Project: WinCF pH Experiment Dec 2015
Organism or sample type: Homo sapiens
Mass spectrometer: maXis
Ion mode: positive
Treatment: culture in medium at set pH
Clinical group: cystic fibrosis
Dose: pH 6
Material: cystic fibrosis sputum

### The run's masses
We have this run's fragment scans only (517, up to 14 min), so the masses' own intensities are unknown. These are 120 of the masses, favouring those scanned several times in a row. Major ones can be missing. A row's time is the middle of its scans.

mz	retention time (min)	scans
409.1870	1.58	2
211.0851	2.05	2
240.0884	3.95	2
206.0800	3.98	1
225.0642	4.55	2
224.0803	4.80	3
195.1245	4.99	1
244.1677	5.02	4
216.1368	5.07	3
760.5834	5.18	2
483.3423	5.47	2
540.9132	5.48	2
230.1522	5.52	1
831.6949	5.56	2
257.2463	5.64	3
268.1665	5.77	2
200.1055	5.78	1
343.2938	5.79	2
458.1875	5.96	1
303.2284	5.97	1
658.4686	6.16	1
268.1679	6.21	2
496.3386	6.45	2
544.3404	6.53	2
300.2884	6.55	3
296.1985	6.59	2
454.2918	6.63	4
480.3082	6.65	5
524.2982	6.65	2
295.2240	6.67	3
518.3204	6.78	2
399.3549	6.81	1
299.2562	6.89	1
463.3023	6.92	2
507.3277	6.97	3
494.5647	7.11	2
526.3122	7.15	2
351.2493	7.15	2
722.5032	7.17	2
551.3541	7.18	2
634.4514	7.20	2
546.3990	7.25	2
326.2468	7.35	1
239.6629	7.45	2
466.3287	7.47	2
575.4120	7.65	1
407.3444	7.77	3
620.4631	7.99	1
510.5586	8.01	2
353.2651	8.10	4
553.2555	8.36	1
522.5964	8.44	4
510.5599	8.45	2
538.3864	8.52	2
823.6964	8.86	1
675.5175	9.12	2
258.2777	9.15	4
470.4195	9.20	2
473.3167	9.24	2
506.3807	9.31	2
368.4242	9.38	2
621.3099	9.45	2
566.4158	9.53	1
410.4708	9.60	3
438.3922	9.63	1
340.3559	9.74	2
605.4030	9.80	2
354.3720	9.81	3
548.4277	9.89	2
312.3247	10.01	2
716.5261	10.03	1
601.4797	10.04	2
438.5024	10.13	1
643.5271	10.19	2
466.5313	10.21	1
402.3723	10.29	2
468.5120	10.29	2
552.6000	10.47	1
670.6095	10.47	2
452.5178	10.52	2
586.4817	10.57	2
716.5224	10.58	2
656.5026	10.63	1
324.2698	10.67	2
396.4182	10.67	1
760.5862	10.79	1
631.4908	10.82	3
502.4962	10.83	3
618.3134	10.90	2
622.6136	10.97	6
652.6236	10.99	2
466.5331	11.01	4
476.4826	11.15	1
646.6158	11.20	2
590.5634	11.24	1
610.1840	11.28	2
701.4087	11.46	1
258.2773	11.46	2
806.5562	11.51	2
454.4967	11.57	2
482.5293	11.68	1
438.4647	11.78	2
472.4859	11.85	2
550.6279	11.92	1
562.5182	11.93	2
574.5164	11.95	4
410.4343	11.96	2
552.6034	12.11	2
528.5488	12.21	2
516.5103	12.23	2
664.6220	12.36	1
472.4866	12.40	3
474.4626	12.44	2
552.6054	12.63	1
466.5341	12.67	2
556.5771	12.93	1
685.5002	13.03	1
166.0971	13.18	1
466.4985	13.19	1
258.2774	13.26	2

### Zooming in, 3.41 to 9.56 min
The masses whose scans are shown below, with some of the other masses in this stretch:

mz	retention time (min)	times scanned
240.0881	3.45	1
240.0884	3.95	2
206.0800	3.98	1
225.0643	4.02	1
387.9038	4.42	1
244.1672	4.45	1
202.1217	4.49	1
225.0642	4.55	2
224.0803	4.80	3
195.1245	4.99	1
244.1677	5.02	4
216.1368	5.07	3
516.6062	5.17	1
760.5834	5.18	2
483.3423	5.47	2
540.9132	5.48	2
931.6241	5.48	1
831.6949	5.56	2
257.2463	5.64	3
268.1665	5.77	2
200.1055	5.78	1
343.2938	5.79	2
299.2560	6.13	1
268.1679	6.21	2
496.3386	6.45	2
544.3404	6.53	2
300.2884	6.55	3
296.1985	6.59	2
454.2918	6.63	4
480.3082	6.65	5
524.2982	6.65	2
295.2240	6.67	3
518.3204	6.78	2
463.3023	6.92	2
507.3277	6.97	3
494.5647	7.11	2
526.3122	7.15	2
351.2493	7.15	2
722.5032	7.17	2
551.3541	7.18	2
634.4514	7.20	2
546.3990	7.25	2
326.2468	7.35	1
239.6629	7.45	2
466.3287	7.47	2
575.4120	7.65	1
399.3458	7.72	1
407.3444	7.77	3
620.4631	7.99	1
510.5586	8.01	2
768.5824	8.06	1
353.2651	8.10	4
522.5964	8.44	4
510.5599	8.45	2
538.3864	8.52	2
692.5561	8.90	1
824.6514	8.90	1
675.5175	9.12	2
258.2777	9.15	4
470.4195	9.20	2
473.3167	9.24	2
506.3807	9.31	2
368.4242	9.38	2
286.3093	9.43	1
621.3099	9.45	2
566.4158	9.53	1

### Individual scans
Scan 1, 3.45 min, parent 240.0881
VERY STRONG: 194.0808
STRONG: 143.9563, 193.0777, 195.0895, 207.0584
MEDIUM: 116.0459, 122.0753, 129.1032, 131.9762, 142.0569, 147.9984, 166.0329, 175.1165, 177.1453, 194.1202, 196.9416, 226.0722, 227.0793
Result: Unassigned.

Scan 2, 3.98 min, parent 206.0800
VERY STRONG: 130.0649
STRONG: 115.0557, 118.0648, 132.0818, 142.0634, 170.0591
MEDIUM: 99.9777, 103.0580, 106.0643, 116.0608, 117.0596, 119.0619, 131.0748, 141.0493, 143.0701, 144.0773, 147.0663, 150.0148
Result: Tentatively Indolelactic acid, O=C(O)C(O)Cc1c[nH]c2ccccc12 (C11H11NO3, [M+H]+). A better scan would help confirm this.
Peak formulas, by exact mass: 170.0591 = C11H8NO+ loss of 2 H2O | 147.0663 = C9H9NO+• | 130.0649 = C9H8N+ loss of C2H4O3 | 118.0648 = C8H8N+ loss of C3H4O3 | 116.0608 = C9H8+• | 106.0643 = C7H8N+
Chance of each structure for C11H11NO3 [M+H]+: 60% Indolelactic acid, O=C(O)C(O)Cc1c[nH]c2ccccc12 | 9% 2-hydroxy-3-(1H-indol-6-yl)propanoic acid, O=C(O)C(O)Cc1ccc2cc[nH]c2c1 | 4% 2-hydroxy-3-(1H-indol-5-yl)propanoic acid, O=C(O)C(O)Cc1ccc2[nH]ccc2c1 | 27% none of these

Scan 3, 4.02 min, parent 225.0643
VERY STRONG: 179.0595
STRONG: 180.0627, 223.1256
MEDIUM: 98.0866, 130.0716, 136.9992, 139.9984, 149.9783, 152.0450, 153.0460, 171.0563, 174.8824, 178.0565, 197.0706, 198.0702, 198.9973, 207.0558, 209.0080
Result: Ion C13H9N2O2+, likely [M+H]+ of C13H8N2O2; structure open.
Peak formulas, by exact mass: 207.0558 = C13H7N2O+ loss of H2O | 197.0706 = C12H9N2O+ loss of CO | 179.0595 = C12H7N2+ loss of CH2O2
Chance of each structure for C13H8N2O2 [M+H]+: 39% phenazine-1-carboxylic acid, O=C(O)c1cccc2nc3ccccc3nc12 | 61% none of these

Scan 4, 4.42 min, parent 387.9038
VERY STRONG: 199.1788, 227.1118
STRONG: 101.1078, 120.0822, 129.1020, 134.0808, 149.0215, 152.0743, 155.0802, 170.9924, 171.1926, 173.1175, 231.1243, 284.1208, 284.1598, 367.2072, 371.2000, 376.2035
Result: Fragments with one fitting formula: 134.0808 C5H12NO3+, 101.1078 C5H13N2+.

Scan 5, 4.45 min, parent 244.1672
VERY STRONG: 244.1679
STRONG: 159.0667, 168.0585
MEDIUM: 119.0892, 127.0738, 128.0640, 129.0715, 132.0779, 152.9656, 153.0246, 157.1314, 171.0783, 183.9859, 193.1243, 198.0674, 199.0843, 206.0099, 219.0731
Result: Best ion formula, uncertain: C16H22NO+. A better scan would help confirm this. Some main peaks are unassigned, so the spectrum may be mixed.

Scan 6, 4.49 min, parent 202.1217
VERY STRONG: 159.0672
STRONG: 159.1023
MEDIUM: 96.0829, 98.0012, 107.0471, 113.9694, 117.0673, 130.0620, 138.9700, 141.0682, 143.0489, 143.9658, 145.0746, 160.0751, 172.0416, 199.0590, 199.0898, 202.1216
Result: Ion C13H16NO+, likely [M+H]+ of C13H15NO; structure open.
Peak formulas, by exact mass: 202.1216 = C13H16NO+ (precursor) | 160.0751 = C10H10NO+ loss of C3H6 | 159.0672 = C10H9NO+• | 143.0489 = C10H7O+ loss of C3H9N | 141.0682 = C11H9+ loss of C2H7NO
Chance of each structure for C13H15NO [M+H]+: 34% 2-butyl-1H-quinolin-4-one, CCCCc1cc(=O)c2ccccc2[nH]1 | 66% none of these

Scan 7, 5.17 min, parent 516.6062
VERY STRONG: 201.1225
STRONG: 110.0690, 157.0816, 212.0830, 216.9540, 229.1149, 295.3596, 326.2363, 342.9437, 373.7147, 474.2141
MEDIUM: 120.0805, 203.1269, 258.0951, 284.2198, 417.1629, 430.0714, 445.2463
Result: Fragments with one fitting formula: 120.0805 C8H10N+.

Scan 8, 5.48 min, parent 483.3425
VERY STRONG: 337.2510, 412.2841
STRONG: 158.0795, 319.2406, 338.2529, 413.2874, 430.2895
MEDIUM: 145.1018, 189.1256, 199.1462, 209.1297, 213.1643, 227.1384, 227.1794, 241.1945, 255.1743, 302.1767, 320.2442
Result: Formula C26H43NO6, ion [M+NH4]+. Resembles glycocholic acid (CC(CCC(=O)NCC(=O)O)C1CCC2C3C(O)CC4CC(O)CCC4(C)C3CC(O)C12C) but not peak for peak; possibly an isomer.
Peak formulas, by exact mass: 412.2841 = C26H38NO3+ | 337.2510 = C24H33O+ | 319.2406 = C24H31+ | 255.1743 = C18H23O+ | 241.1945 = C18H25+ | 227.1794 = C17H23+ | 227.1384 = C11H19N2O3+ | 213.1643 = C16H21+ | 199.1462 = C15H19+ | 158.0795 = C7H12NO3+ | 145.1018 = C11H13+

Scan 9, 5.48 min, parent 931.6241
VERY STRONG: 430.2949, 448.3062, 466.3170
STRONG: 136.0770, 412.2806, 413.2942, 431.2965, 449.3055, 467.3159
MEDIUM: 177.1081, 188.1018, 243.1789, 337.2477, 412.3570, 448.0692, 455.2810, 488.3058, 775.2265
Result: Elutes with scan 8, and the two masses fit one molecule, C26H43NO6, as [M+NH4]+ there and [2M+H]+ here. That would make the ion C52H87N2O12+.
Peak formulas, by exact mass: 488.3058 = C21H46NO11+ | 467.3159 = C30H43O4+ | 455.2810 = C21H43O10+ | 448.3062 = C26H42NO5+ | 431.2965 = C23H43O7+ | 430.2949 = C26H40NO4+ | 413.2942 = C29H37N2+ | 412.3570 = C28H46NO+ | 337.2477 = C19H33N2O3+

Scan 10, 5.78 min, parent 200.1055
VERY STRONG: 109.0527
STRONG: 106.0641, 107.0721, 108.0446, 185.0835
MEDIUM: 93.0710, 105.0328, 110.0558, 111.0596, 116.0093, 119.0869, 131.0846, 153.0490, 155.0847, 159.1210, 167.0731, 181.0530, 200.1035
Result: Ion C13H14NO+, likely [M+H]+ of C13H13NO; structure open. Likely class: Benzene and substituted derivatives.
Peak formulas, by exact mass: 185.0835 = C12H11NO+• | 155.0847 = C12H11+ loss of CH3NO | 131.0846 = C10H11+ loss of C3H3NO | 109.0527 = C6H7NO+• | 108.0446 = C6H6NO+ loss of C7H8 | 107.0721 = C7H9N+• | 106.0641 = C7H8N+ loss of C6H6O | 105.0328 = C7H5O+ loss of C6H9N

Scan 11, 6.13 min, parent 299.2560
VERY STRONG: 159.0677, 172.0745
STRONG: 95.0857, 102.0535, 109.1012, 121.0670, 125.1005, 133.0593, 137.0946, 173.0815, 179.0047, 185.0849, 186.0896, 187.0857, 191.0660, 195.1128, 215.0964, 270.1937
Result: Best ion formula, uncertain: C18H35O3+. Some main peaks are unassigned, so the spectrum may be mixed.

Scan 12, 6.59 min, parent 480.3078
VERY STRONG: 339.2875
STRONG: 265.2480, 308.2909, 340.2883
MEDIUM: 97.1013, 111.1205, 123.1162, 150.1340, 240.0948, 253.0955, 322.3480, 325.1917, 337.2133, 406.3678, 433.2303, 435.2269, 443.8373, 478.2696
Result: LPE 18:1, C23H46NO7P, [M+H]+; lysophosphatidylethanolamine by its class-specific fragments.
Peak formulas, by exact mass: 339.2875 = C21H39O3+ | 337.2133 = C16H34O5P+ | 123.1162 = C9H15+ | 97.1013 = C7H13+

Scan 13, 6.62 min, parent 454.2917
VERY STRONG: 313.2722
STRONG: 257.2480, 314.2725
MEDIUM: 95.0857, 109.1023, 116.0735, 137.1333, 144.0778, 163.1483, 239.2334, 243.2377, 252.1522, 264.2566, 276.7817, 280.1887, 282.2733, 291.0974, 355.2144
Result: Level 3: LPE 16:0 | C21H44NO7P | [M+H]+. The spectrum gives chain length, not branching or attachment site.
Peak formulas, by exact mass: 313.2722 = C19H37O3+ | 257.2480 = C16H33O2+ | 163.1483 = C12H19+ | 95.0857 = C7H11+

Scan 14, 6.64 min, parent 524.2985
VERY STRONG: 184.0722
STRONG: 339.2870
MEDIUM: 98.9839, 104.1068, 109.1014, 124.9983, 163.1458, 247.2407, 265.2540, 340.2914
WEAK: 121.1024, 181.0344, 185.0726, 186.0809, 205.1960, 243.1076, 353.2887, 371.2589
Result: Lipid LPS 18:1 (C24H46NO9P, [M+H]+); chains and positions are not fixed.
Peak formulas, by exact mass: 339.2870 = C21H39O3+ | 247.2407 = C18H31+ | 184.0722 = C5H15NO4P+ | 124.9983 = C2H6O4P+ | 109.1014 = C8H13+ | 104.1068 = C5H14NO+ | 98.9839 = H4O4P+

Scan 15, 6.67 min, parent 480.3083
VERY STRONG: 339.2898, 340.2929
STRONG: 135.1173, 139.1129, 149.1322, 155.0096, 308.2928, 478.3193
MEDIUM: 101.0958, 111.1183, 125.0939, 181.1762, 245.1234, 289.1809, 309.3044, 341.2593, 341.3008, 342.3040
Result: Fragments are those of a lysophosphatidylethanolamine. Mass fits LPE 18:1, C23H46NO7P, as [M+H]+.
Peak formulas, by exact mass: 339.2898 = C21H39O3+ | 308.2928 = C20H38NO+ | 155.0096 = C3H8O5P+ | 149.1322 = C11H17+ | 135.1173 = C10H15+ | 101.0958 = C6H13O+

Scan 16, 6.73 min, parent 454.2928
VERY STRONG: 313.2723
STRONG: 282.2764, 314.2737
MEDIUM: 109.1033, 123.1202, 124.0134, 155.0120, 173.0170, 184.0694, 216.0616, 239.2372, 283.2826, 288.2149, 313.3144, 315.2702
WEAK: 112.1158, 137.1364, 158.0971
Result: lysophosphatidylethanolamine; LPE 16:0; C21H44NO7P; [M+H]+.
Peak formulas, by exact mass: 313.2723 = C19H37O3+ | 288.2149 = C15H30NO4+ | 282.2764 = C18H36NO+ | 239.2372 = C16H31O+ | 216.0616 = C5H15NO6P+

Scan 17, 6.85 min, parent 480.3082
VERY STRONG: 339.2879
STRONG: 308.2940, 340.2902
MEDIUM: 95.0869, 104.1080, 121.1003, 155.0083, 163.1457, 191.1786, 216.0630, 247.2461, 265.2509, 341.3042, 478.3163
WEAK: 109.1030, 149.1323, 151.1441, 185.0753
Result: lysophosphatidylethanolamine; LPE 18:1; C23H46NO7P; [M+H]+.
Peak formulas, by exact mass: 341.3042 = C21H41O3+ | 339.2879 = C21H39O3+ | 308.2940 = C20H38NO+ | 265.2509 = C18H33O+ | 216.0630 = C5H15NO6P+ | 191.1786 = C14H23+ | 121.1003 = C9H13+

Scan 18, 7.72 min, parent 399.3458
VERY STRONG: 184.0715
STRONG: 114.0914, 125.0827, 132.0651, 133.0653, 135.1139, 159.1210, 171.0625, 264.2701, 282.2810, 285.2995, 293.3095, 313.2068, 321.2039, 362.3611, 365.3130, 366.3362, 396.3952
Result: Fragments with one fitting formula: 132.0651 C5H10NO3+, 114.0914 C6H12NO+.

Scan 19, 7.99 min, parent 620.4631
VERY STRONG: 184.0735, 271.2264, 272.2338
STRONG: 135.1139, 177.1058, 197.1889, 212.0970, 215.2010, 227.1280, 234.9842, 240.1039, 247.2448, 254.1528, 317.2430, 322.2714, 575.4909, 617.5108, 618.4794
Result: Tentatively the lipid PC O-25:1 (C33H66NO7P, [M+H]+).

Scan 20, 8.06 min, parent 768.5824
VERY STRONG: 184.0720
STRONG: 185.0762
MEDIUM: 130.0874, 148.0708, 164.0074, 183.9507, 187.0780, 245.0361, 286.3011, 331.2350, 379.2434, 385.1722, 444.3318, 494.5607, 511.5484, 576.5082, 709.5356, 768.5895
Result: Lipid: PC O-36:4 (C44H82NO7P, [M+H]+).
Peak formulas, by exact mass: 768.5895 = C44H83NO7P+ (precursor) | 576.5082 = C33H71NO4P+ | 494.5607 = C34H72N+ | 184.0720 = C5H15NO4P+

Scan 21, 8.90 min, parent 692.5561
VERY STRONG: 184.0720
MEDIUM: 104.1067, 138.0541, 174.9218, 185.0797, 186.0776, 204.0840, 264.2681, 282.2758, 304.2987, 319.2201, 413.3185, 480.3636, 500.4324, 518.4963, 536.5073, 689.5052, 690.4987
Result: Level 3: PC O-30:0 | C38H78NO7P | [M+H]+.
Peak formulas, by exact mass: 304.2987 = C21H38N+ | 264.2681 = C18H34N+ | 185.0797 = C9H13O4+ | 184.0720 = C5H15NO4P+ | 138.0541 = C7H8NO2+ | 104.1067 = C5H14NO+

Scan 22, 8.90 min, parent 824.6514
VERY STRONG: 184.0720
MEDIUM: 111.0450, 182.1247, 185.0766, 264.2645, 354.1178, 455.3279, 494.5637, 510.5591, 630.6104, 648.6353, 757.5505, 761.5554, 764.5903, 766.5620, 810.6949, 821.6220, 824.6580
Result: ether phosphatidylcholine; PC O-40:4; C48H90NO7P; [M+H]+. Only the total of carbons and double bonds is known.
Peak formulas, by exact mass: 824.6580 = C48H91NO7P+ (precursor) | 764.5903 = C45H83NO6P+ loss of C3H8O | 510.5591 = C34H72NO+ | 494.5637 = C34H72N+ | 455.3279 = C26H48O4P+ | 184.0720 = C5H15NO4P+

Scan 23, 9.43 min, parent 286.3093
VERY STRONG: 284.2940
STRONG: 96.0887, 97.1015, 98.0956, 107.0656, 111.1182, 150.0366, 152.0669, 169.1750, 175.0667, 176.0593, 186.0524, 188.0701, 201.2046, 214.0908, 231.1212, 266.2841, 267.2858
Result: Best ion formula, uncertain: C18H40NO+. Some main peaks are unassigned, so the spectrum may be mixed.

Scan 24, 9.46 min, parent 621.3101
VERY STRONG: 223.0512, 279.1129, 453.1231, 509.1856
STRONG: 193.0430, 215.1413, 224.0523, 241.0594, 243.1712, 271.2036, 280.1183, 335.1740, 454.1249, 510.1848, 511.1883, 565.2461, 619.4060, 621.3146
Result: Ion C33H51O7P2+, likely [M+H]+ of C33H50O7P2; structure open.
Peak formulas, by exact mass: 621.3146 = C33H51O7P2+ (precursor) | 565.2461 = C29H43O7P2+ loss of C4H8 | 509.1856 = C25H35O7P2+ | 453.1231 = C21H27O7P2+ | 271.2036 = C19H27O+ | 223.0512 = C11H12O3P+ | 215.1413 = C15H19O+

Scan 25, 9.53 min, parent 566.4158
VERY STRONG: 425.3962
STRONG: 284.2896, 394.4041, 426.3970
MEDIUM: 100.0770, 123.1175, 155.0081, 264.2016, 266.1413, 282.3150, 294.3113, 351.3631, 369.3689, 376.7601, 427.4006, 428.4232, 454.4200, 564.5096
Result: Composition C29H61NO7P+; not identified further.
Peak formulas, by exact mass: 425.3962 = C27H53O3+ | 394.4041 = C26H52NO+ | 369.3689 = C24H49O2+ | 351.3631 = C24H47O+ | 282.3150 = C19H40N+ | 123.1175 = C9H15+

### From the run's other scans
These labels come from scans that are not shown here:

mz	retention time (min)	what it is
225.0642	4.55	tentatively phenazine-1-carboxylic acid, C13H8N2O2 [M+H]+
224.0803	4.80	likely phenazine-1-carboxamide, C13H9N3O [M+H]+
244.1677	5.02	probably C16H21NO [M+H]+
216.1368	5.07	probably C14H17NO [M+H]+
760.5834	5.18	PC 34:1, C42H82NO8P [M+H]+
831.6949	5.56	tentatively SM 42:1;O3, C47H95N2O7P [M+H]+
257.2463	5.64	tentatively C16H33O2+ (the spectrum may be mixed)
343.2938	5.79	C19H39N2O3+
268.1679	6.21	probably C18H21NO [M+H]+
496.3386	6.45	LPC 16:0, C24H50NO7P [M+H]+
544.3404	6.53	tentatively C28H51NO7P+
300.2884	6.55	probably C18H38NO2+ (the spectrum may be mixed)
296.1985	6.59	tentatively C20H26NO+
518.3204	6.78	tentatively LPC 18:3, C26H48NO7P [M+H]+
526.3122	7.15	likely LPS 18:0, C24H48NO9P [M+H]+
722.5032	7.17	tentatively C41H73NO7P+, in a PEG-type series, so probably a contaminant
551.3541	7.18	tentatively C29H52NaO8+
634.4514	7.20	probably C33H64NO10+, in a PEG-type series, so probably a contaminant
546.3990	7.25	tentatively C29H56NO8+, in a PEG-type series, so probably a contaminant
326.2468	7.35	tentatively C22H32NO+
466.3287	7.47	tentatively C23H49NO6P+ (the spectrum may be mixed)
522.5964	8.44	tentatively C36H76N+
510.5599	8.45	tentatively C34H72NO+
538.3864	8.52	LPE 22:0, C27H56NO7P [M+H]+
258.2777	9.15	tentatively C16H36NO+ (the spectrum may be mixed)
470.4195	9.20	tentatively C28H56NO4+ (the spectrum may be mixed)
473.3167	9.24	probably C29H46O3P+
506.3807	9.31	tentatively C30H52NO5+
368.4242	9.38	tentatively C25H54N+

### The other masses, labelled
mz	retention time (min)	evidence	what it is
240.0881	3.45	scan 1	unassigned
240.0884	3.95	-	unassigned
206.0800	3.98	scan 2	tentatively Indolelactic acid, C11H11NO3 [M+H]+
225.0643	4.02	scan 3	probably C13H8N2O2 [M+H]+
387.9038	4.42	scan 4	unassigned
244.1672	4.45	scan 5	tentatively C16H22NO+ (the spectrum may be mixed)
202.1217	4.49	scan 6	probably C13H15NO [M+H]+
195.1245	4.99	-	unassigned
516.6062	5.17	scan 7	unassigned
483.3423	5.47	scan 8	tentatively glycocholic acid or an isomer, C26H43NO6 [M+NH4]+
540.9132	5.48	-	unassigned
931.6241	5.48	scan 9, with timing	probably [2M+H]+ of the molecule that gives 483.3423 (tentatively glycocholic acid or an isomer)
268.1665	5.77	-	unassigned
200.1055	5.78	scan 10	probably C13H13NO [M+H]+
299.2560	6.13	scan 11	tentatively C18H35O3+ (the spectrum may be mixed)
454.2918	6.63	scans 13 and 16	LPE 16:0, C21H44NO7P [M+H]+
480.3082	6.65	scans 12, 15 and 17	LPE 18:1, C23H46NO7P [M+H]+
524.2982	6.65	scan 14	LPS 18:1, C24H46NO9P [M+H]+
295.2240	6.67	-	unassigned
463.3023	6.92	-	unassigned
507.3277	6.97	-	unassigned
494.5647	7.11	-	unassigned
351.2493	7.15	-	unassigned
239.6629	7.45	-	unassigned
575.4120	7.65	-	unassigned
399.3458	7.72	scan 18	unassigned
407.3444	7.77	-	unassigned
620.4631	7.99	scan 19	tentatively PC O-25:1, C33H66NO7P [M+H]+
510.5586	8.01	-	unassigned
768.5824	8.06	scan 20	PC O-36:4, C44H82NO7P [M+H]+
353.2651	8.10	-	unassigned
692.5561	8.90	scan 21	PC O-30:0, C38H78NO7P [M+H]+
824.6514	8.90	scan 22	PC O-40:4, C48H90NO7P [M+H]+
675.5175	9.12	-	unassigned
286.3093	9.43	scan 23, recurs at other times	tentatively C18H40NO+ (the spectrum may be mixed) (perhaps background, or a peak's tail)
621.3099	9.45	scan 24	probably C33H50O7P2 [M+H]+
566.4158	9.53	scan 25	C29H61NO7P+

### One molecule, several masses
- At 5.47 min, 2 masses probably come from one molecule, tentatively glycocholic acid or an isomer (C26H43NO6): 483.3423 [M+NH4]+ and 931.6241 [2M+H]+.